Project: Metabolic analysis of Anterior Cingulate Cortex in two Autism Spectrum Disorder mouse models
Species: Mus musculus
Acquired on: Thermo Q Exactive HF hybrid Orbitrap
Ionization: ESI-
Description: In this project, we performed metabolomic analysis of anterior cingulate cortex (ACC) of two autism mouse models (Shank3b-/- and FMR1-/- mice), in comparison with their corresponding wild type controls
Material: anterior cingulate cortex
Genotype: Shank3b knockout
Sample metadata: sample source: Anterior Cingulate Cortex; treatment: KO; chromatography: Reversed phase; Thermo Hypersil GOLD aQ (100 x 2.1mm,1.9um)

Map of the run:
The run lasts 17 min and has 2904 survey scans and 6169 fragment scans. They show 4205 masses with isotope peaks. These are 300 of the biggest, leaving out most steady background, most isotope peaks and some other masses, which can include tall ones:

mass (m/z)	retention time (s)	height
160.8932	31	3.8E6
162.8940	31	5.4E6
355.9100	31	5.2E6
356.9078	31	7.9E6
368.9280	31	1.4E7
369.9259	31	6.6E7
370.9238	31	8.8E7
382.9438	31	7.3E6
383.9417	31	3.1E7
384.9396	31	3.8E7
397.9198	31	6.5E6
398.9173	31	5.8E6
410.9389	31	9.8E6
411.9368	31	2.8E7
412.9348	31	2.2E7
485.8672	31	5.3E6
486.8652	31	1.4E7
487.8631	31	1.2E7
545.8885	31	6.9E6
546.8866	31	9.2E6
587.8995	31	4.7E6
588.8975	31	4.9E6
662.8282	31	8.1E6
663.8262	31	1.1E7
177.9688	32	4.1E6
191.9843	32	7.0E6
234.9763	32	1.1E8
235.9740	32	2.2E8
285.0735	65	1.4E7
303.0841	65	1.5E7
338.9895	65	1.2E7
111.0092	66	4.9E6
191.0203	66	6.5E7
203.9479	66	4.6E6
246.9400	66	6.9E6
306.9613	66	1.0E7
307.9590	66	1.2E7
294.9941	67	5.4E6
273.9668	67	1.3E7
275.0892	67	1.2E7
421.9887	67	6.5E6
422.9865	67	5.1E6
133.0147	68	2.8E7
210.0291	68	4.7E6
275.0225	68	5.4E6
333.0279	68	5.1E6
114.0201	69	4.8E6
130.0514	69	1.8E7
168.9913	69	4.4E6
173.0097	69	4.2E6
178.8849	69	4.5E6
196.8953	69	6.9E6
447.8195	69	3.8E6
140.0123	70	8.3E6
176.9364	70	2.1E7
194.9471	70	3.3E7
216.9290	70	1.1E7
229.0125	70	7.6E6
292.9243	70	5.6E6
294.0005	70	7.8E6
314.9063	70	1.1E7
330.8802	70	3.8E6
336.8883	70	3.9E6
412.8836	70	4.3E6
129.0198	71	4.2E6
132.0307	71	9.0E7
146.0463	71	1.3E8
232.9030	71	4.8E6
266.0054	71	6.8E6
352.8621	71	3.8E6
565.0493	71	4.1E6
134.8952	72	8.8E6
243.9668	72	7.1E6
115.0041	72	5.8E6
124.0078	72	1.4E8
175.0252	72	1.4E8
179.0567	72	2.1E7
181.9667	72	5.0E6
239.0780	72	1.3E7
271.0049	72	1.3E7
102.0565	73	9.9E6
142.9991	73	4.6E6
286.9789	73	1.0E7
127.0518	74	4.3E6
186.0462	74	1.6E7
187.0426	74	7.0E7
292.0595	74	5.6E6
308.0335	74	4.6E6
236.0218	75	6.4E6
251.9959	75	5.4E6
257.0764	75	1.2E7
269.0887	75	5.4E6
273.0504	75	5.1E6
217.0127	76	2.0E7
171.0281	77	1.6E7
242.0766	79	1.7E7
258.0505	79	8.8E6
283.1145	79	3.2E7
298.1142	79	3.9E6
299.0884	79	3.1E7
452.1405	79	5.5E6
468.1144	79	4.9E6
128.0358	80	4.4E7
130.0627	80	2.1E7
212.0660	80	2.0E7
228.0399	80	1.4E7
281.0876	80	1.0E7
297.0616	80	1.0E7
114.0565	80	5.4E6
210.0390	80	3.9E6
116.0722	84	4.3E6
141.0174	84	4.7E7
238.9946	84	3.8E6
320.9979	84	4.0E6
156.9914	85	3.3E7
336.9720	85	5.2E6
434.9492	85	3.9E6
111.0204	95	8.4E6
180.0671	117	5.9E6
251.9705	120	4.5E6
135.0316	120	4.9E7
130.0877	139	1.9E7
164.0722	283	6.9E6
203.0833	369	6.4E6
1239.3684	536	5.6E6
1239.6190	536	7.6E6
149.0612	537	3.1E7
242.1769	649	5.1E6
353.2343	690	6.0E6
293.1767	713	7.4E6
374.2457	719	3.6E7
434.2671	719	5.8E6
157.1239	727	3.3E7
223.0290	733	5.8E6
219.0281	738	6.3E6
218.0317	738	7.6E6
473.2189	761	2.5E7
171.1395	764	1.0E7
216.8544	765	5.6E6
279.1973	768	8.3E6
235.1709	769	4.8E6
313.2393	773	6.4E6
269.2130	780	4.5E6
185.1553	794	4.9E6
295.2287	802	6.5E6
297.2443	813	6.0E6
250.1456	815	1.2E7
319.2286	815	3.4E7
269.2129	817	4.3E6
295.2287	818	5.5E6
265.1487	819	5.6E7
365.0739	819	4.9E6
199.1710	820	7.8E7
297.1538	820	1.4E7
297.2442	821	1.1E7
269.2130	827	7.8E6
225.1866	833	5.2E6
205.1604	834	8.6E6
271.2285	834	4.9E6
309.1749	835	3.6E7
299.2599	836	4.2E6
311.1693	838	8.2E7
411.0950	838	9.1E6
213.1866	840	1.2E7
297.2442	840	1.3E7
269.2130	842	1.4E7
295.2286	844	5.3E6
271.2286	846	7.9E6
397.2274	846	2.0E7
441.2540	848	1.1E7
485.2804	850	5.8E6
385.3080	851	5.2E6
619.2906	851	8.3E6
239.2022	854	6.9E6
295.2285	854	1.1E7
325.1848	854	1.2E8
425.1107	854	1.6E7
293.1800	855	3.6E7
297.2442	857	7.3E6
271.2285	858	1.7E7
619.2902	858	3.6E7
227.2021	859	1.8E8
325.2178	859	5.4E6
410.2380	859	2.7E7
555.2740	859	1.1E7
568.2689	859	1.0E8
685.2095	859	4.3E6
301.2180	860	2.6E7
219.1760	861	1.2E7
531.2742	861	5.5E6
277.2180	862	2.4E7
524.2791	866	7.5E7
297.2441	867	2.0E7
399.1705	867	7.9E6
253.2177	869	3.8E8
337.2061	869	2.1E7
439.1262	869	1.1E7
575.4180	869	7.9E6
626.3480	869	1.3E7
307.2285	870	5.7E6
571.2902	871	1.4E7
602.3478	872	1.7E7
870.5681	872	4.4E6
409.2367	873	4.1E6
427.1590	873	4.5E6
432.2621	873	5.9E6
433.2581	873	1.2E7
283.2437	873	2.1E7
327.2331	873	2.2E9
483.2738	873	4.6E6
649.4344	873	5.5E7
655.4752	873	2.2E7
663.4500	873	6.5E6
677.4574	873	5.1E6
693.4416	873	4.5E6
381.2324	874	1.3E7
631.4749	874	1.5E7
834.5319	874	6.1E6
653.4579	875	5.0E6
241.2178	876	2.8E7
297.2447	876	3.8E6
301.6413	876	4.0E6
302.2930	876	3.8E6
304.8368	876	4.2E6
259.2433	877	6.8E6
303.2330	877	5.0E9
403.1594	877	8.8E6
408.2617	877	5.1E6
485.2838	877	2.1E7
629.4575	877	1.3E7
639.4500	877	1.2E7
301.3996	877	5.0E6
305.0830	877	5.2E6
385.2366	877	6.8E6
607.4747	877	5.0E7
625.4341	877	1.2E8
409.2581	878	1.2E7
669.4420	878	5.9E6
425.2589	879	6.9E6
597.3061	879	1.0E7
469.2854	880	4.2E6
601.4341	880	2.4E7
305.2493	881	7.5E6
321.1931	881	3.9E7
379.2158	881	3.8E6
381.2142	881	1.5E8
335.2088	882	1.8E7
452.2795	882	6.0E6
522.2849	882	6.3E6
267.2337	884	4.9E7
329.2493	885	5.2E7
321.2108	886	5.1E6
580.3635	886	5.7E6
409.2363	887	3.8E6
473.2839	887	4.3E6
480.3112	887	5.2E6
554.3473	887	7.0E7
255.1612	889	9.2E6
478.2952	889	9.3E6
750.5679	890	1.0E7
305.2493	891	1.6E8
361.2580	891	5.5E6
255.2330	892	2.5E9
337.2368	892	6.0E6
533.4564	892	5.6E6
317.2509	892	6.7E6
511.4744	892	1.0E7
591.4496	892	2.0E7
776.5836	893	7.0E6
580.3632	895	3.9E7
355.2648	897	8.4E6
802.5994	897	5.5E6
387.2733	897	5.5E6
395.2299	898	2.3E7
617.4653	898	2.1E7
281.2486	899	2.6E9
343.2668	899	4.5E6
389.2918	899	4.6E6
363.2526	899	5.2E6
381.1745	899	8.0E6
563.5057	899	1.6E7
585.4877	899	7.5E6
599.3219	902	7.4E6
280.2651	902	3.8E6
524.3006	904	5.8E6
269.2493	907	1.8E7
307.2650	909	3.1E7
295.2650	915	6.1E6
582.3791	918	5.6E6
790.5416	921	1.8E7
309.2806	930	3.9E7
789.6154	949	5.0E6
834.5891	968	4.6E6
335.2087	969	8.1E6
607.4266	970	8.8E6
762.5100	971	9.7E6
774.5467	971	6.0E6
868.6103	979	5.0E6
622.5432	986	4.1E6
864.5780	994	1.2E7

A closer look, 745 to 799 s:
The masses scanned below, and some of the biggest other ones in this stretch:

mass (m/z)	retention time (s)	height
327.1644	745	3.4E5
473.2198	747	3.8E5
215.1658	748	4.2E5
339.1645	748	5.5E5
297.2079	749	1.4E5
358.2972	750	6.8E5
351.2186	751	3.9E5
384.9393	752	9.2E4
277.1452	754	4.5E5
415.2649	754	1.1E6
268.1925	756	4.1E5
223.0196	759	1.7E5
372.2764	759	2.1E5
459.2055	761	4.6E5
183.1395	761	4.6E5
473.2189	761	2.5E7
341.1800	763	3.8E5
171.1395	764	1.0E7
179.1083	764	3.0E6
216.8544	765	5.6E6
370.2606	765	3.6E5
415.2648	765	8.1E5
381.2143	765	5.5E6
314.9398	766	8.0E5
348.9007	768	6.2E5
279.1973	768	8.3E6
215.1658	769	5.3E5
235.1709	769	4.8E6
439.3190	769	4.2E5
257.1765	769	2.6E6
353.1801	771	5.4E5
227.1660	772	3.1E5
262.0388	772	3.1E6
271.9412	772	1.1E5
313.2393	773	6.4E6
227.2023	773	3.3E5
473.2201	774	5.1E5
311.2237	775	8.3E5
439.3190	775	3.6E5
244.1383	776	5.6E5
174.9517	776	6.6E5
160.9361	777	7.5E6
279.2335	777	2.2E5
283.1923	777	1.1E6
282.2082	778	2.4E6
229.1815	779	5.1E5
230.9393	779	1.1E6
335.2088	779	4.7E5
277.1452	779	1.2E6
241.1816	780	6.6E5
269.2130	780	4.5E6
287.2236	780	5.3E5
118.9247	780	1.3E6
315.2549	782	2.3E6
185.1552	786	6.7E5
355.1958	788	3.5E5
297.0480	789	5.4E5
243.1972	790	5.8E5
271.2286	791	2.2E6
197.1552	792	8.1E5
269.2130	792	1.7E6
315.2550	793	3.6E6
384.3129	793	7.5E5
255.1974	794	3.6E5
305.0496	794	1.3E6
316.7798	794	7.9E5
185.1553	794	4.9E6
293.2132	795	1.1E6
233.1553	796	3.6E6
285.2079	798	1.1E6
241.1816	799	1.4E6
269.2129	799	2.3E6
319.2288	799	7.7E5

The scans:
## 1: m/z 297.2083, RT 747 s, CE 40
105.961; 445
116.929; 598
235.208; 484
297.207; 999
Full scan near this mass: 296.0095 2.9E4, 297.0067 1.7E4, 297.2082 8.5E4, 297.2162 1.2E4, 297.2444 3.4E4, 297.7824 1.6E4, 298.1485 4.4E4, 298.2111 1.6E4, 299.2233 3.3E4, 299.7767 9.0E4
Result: Tentative composition C17H29O4-.

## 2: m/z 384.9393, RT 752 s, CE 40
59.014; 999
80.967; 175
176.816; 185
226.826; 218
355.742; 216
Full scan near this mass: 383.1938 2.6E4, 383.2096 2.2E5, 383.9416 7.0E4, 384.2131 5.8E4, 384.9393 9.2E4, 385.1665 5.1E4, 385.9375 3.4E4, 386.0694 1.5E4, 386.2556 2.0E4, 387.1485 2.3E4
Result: Reads as inorganic or metal-containing ion. Estimated probability 0.65. The spectrum may be mixed.

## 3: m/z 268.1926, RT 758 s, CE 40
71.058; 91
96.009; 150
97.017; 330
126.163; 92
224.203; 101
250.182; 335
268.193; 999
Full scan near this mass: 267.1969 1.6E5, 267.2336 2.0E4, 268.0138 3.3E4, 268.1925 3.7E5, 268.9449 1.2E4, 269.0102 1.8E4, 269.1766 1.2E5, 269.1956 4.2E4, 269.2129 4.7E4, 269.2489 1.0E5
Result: The ion is C15H26NO3-. Estimated probability 0.96.
Peak formulas, by exact mass:
96.009: C4H2NO2- loss of C11H24O
97.017: C4H3NO2-•
224.203: C14H26NO- loss of CO2
250.182: C15H24NO2- loss of H2O
268.193: C15H26NO3- (precursor)

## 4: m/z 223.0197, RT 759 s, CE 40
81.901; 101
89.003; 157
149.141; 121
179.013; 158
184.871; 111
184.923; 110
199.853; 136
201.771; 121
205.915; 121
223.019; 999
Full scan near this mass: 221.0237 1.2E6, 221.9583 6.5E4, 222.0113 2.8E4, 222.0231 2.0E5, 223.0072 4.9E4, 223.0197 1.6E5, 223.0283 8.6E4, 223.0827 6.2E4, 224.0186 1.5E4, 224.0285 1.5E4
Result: Reads as inorganic or metal-containing ion. Estimated probability 0.65. The spectrum may be mixed.

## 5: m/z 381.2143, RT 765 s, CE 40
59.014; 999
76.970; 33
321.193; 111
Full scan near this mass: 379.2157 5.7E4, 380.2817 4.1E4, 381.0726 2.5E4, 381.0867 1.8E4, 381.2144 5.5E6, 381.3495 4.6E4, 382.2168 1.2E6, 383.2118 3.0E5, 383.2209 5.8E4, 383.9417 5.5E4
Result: Precursor ion composition C17H33O9-; no structure assigned.
Peak formulas, by exact mass:
59.014: C2H3O2-
321.193: C15H29O7- loss of C2H4O2

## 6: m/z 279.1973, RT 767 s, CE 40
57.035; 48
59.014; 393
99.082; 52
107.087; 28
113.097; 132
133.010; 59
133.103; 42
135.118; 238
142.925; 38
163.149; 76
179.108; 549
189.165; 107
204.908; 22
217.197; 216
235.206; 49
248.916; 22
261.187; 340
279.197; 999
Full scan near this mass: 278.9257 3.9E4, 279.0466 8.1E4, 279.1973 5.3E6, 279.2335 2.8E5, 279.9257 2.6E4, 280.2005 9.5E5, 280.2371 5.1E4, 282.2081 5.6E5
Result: FA 17:3;O, C17H28O3, [M-H]- (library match). The places of the oxygens and of any double bond are not determined.
Peak formulas, by exact mass:
59.014: C2H3O2-
113.097: C7H13O- loss of C10H14O2
135.118: C10H15- loss of C7H12O3
163.149: C12H19- loss of C5H8O3
179.108: C11H15O2- loss of C6H12O
189.165: C14H21- loss of C3H6O3
217.197: C16H25- loss of CH2O3
261.187: C17H25O2- loss of H2O
279.197: C17H27O3- (precursor)

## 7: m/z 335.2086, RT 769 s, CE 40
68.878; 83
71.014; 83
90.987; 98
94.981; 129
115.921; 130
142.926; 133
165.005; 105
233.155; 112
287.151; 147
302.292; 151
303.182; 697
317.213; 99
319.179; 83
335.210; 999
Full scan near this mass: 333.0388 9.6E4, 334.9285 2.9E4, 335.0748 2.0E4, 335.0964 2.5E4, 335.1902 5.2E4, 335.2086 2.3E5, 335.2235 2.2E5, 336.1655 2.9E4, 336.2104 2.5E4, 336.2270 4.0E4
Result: Tentative composition C16H31O7-. Another ion of the same compound would help confirm this. Estimated probability 0.67. The spectrum may be mixed.
Peak formulas, by exact mass:
71.014: C3H3O2-
165.005: C4H5O7- loss of C12H26
233.155: C15H21O2-
287.151: C14H23O6-
303.182: C15H27O6- loss of CH4O
335.210: C16H31O7- (precursor)

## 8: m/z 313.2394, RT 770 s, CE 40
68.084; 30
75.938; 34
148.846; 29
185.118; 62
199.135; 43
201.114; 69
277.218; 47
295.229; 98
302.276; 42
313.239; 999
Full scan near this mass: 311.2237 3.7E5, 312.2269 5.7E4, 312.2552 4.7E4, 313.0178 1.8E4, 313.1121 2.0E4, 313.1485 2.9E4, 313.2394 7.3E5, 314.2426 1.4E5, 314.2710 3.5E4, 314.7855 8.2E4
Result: Ion C18H33O4-, likely [M-H]- of C18H34O4; structure open. Estimated probability 0.93.
Peak formulas, by exact mass:
185.118: C10H17O3- loss of C8H16O
199.135: C11H19O3- loss of C7H14O
201.114: C10H17O4- loss of C8H16
277.218: C18H29O2- loss of 2 H2O
295.229: C18H31O3- loss of H2O
313.239: C18H33O4- (precursor)

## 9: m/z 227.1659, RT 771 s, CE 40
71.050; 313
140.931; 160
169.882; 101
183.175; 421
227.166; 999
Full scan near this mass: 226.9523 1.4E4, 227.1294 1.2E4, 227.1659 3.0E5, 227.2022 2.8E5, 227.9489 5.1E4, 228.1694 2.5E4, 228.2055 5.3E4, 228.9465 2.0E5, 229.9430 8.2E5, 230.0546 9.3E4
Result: The ion is C13H23O3-. Estimated probability 0.99.
Peak formulas, by exact mass:
71.050: C4H7O- loss of C9H16O2
183.175: C12H23O- loss of CO2
227.166: C13H23O3- (precursor)

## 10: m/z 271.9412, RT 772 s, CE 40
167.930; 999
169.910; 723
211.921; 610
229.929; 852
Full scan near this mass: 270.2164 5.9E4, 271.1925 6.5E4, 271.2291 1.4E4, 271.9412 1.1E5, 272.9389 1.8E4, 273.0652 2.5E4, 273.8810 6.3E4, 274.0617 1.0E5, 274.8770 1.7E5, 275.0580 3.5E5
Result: Reads as inorganic or metal-containing ion. Estimated probability 0.80.

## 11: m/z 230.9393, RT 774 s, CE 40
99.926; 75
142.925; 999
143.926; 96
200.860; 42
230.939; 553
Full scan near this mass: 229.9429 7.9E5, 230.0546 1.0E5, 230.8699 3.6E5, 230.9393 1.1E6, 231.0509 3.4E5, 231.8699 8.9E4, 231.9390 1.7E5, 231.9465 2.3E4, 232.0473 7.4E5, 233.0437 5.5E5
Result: Reads as inorganic or metal-containing ion. Estimated probability 0.80.

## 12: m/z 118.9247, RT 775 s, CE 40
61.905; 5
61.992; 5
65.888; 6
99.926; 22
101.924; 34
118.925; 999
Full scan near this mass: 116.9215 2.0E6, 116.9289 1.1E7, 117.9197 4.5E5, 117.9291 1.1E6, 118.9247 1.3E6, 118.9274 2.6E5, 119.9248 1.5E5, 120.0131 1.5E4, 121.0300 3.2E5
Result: Reads as inorganic or metal-containing ion. Estimated probability 0.65.

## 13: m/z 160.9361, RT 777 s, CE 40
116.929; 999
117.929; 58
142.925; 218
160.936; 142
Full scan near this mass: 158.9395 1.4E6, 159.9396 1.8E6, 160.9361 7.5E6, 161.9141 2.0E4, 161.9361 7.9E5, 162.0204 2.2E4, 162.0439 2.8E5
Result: Reads as inorganic or metal-containing ion. Estimated probability 0.80.

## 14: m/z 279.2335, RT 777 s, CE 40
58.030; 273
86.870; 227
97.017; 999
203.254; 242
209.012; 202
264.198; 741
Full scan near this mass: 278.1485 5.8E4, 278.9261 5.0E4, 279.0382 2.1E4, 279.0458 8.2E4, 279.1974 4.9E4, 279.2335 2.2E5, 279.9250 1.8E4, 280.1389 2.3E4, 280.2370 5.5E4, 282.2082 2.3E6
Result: Tentative composition C18H31O2-. A better scan would help confirm this. Much of the strong signal is not assigned to this ion. The spectrum may be mixed.

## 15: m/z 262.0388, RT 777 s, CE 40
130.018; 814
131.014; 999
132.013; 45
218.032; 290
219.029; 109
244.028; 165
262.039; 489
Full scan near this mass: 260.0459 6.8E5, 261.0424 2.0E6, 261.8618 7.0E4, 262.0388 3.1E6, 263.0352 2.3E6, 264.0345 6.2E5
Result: Reads as metal adduct ion. Estimated probability 0.60.

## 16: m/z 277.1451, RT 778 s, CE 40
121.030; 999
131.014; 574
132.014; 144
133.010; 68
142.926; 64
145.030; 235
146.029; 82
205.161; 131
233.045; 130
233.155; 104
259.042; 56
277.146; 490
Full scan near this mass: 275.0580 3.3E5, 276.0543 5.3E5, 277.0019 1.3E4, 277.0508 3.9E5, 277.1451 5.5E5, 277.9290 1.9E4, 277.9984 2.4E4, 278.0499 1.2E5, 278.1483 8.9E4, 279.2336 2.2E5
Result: Ion C16H21O4-, likely [M-H]- of C16H22O4; structure open. Estimated probability 0.99.
Structure candidates for C16H22O4 [M-H]-, most likely first:
Mono(2-ethylhexyl) terephthalate, CCCCC(CC)COC(=O)c1ccc(C(=O)O)cc1, p=0.29
3-(2-ethylhexoxycarbonyl)benzoic acid, CCCCC(CC)COC(=O)c1cccc(C(=O)O)c1, p=0.05
4-octoxycarbonylbenzoic acid, CCCCCCCCOC(=O)c1ccc(C(=O)O)cc1, p=0.04
something else, p=0.62
Peak formulas, by exact mass:
121.030: C7H5O2- loss of C9H16O2
145.030: C9H5O2- loss of C7H16O2
205.161: C14H21O- loss of C2O3
233.155: C15H21O2- loss of CO2
277.146: C16H21O4- (precursor)

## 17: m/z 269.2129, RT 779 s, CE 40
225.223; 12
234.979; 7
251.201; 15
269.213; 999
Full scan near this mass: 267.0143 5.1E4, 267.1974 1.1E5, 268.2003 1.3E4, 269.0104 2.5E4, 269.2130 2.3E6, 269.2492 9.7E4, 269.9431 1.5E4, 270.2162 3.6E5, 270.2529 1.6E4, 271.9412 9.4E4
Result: Tentative composition C16H29O3-. A better scan would help confirm this.

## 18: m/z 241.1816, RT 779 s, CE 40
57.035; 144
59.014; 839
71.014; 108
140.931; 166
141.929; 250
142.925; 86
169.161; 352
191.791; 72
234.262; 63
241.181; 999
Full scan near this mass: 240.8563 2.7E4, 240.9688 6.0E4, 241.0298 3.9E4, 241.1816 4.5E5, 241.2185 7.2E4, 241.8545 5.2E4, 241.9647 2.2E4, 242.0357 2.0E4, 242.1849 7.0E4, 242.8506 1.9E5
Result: Ion C14H25O3-, likely [M-H]- of C14H26O3; structure open. Estimated probability 0.99. Class: Fatty Acyls.
Structure candidates for C14H26O3 [M-H]-, most likely first:
5-oxotetradecanoic acid, CCCCCCCCCC(=O)CCCC(=O)O, p=0.48
4,8-dimethyl-7-oxododecanoic acid, CCCCC(C)C(=O)CCC(C)CCC(=O)O, p=0.09
something else, p=0.43
Peak formulas, by exact mass:
57.035: C3H5O- loss of C11H20O2
59.014: C2H3O2- loss of C12H22O
71.014: C3H3O2- loss of C11H22O
169.161: C11H21O- loss of C3H4O2
241.181: C14H25O3- (precursor)

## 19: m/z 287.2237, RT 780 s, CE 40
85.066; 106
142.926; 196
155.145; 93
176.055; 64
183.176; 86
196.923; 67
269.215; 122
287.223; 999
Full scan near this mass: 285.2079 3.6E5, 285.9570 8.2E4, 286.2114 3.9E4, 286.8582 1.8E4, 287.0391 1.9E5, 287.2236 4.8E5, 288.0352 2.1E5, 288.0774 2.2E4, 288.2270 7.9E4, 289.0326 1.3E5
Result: Tentative composition C16H31O4-.

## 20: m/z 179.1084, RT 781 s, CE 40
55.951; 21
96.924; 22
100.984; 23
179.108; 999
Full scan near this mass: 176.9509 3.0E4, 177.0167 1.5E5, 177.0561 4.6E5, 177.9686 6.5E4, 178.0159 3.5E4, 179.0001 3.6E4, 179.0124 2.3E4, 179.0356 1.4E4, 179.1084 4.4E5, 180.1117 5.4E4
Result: Tentative composition C11H15O2-. A better scan would help confirm this.

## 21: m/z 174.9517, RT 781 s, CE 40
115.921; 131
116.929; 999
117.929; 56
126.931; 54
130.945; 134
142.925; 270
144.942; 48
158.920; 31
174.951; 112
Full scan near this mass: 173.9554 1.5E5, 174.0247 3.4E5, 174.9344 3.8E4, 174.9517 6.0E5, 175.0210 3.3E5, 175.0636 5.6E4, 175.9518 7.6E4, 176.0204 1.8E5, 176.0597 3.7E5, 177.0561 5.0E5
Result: Reads as inorganic or metal-containing ion. Estimated probability 0.80.

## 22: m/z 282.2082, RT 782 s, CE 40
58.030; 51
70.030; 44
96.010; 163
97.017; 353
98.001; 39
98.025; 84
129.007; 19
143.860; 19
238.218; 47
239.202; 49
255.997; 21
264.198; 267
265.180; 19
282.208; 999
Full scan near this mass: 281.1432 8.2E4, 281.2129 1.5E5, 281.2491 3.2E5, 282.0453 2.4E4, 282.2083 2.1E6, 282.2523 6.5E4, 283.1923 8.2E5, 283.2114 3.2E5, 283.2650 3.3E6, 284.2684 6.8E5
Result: A weak lead: FA 16:2;O2 amide, C16H29NO3, [M-H]-. Estimated probability 0.61.
Peak formulas, by exact mass:
58.030: C2H4NO-
70.030: C3H4NO-
96.010: C4H2NO2- loss of C12H26O
97.017: C4H3NO2-•
98.001: C4H2O3-•
98.025: C4H4NO2- loss of C12H24O
238.218: C15H28NO- loss of CO2
239.202: C15H27O2- loss of HNCO
264.198: C16H26NO2- loss of H2O
282.208: C16H28NO3- (precursor)

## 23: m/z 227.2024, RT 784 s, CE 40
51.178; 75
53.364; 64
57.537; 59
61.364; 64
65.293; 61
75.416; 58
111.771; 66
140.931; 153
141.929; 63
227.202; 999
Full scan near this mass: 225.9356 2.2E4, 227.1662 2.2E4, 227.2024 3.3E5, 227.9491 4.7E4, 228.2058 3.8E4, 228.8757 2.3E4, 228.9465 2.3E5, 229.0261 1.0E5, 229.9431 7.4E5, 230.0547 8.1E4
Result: The ion is C14H27O2-. A better scan would help confirm this.

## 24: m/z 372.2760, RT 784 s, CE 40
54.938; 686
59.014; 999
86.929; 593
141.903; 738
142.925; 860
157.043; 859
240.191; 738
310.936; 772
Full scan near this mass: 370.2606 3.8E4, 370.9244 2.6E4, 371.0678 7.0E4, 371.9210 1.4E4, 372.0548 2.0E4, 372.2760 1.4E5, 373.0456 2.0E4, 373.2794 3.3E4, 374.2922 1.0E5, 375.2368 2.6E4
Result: The ion is C20H38NO5-. A better scan would help confirm this. Much of the strong signal is not assigned to this ion.

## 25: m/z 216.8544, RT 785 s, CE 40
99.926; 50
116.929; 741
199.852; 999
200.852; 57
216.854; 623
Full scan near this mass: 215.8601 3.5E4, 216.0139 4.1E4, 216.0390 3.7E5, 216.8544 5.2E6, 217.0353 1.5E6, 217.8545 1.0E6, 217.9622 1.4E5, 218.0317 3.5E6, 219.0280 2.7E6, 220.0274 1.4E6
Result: Reads as inorganic or metal-containing ion. Estimated probability 0.80.

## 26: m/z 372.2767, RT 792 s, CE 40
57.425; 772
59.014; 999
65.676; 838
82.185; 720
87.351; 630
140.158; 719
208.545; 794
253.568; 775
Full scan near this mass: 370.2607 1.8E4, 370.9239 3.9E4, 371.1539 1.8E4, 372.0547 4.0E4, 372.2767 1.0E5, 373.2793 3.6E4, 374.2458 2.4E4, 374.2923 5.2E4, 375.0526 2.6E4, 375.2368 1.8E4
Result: The ion is C20H38NO5-. A better scan would help confirm this. Much of the strong signal is not assigned to this ion.

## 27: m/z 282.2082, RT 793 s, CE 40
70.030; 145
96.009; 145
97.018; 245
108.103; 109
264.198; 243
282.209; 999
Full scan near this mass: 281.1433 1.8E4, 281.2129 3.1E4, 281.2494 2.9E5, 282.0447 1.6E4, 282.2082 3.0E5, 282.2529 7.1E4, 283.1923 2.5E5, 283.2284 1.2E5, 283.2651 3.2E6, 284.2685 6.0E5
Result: The ion is C16H28NO3-. Estimated probability 0.91.
Structure candidates for C16H29NO3 [M-H]-, most likely first:
2-(2-amino-2-oxoethyl)-4,6,8-trimethylundec-4-enoic acid, CCCC(C)CC(C)C=C(C)CC(CC(N)=O)C(=O)O, p=0.11
13-(prop-2-enoylamino)tridecanoic acid, C=CC(=O)NCCCCCCCCCCCCC(=O)O, p=0.05
12-(2-methylprop-2-enoylamino)dodecanoic acid, C=C(C)C(=O)NCCCCCCCCCCCC(=O)O, p=0.03
something else, p=0.81
Peak formulas, by exact mass:
70.030: C3H4NO-
96.009: C4H2NO2- loss of C12H26O
97.018: C4H3NO2-•
264.198: C16H26NO2- loss of H2O
282.209: C16H28NO3- (precursor)

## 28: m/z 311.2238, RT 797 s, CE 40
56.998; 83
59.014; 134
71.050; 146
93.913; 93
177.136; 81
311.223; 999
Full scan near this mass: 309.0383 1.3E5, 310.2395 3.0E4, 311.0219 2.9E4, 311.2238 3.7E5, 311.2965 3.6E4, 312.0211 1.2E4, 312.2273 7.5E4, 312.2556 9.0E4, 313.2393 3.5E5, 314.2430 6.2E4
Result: The ion is C18H31O4-. Estimated probability 0.93.
Peak formulas, by exact mass:
56.998: C2HO2-
59.014: C2H3O2-
71.050: C4H7O-
311.223: C18H31O4- (precursor)

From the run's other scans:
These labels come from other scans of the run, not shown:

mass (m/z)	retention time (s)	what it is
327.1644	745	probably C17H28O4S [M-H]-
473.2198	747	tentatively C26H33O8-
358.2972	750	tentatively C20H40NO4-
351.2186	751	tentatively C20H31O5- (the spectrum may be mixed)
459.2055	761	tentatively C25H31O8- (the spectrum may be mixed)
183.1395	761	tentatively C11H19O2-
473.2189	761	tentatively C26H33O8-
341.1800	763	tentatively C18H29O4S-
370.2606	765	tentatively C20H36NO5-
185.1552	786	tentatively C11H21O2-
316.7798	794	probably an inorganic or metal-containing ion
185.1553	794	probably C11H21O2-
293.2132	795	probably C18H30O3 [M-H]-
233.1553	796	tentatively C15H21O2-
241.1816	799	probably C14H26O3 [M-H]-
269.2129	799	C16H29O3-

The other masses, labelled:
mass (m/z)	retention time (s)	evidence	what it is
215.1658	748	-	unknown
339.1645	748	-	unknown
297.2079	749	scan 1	tentatively C17H29O4-
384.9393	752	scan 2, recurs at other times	probably an inorganic or metal-containing ion (perhaps background, or a peak's tail)
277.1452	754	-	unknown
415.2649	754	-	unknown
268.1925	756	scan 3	C15H26NO3-
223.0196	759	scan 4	probably an inorganic or metal-containing ion
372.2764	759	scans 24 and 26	probably C20H38NO5- (the spectrum may be mixed)
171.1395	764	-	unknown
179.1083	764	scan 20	tentatively C11H15O2-
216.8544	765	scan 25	probably an inorganic or metal-containing ion
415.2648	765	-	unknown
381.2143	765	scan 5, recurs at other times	C17H33O9- (perhaps background, or a peak's tail)
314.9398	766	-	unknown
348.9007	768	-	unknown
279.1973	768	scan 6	putatively FA 17:3;O, C17H28O3 [M-H]-
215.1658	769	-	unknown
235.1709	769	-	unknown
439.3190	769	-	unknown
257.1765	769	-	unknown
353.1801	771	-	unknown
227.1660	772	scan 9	C13H23O3-
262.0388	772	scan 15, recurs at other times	probably a metal adduct ion (perhaps background, or a peak's tail)
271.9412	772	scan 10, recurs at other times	probably an inorganic or metal-containing ion (perhaps background, or a peak's tail)
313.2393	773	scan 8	probably C18H34O4 [M-H]-
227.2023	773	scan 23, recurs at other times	probably C14H27O2- (perhaps background, or a peak's tail)
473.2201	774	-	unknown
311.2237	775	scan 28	C18H31O4-
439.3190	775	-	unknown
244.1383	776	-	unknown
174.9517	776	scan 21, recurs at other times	probably an inorganic or metal-containing ion (perhaps background, or a peak's tail)
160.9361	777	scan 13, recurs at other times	probably an inorganic or metal-containing ion (perhaps background, or a peak's tail)
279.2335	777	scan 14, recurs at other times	tentatively C18H31O2- (the spectrum may be mixed) (perhaps background, or a peak's tail)
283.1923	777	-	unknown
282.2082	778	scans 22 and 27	tentatively FA 16:2;O2 amide, C16H29NO3 [M-H]-
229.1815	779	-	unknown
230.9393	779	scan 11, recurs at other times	probably an inorganic or metal-containing ion (perhaps background, or a peak's tail)
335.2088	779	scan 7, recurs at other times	tentatively C16H31O7- (the spectrum may be mixed) (perhaps background, or a peak's tail)
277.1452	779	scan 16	probably C16H22O4 [M-H]-
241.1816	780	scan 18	probably C14H26O3 [M-H]-
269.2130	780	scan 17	tentatively C16H29O3-
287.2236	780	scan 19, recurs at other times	tentatively C16H31O4- (perhaps background, or a peak's tail)
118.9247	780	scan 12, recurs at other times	probably an inorganic or metal-containing ion (perhaps background, or a peak's tail)
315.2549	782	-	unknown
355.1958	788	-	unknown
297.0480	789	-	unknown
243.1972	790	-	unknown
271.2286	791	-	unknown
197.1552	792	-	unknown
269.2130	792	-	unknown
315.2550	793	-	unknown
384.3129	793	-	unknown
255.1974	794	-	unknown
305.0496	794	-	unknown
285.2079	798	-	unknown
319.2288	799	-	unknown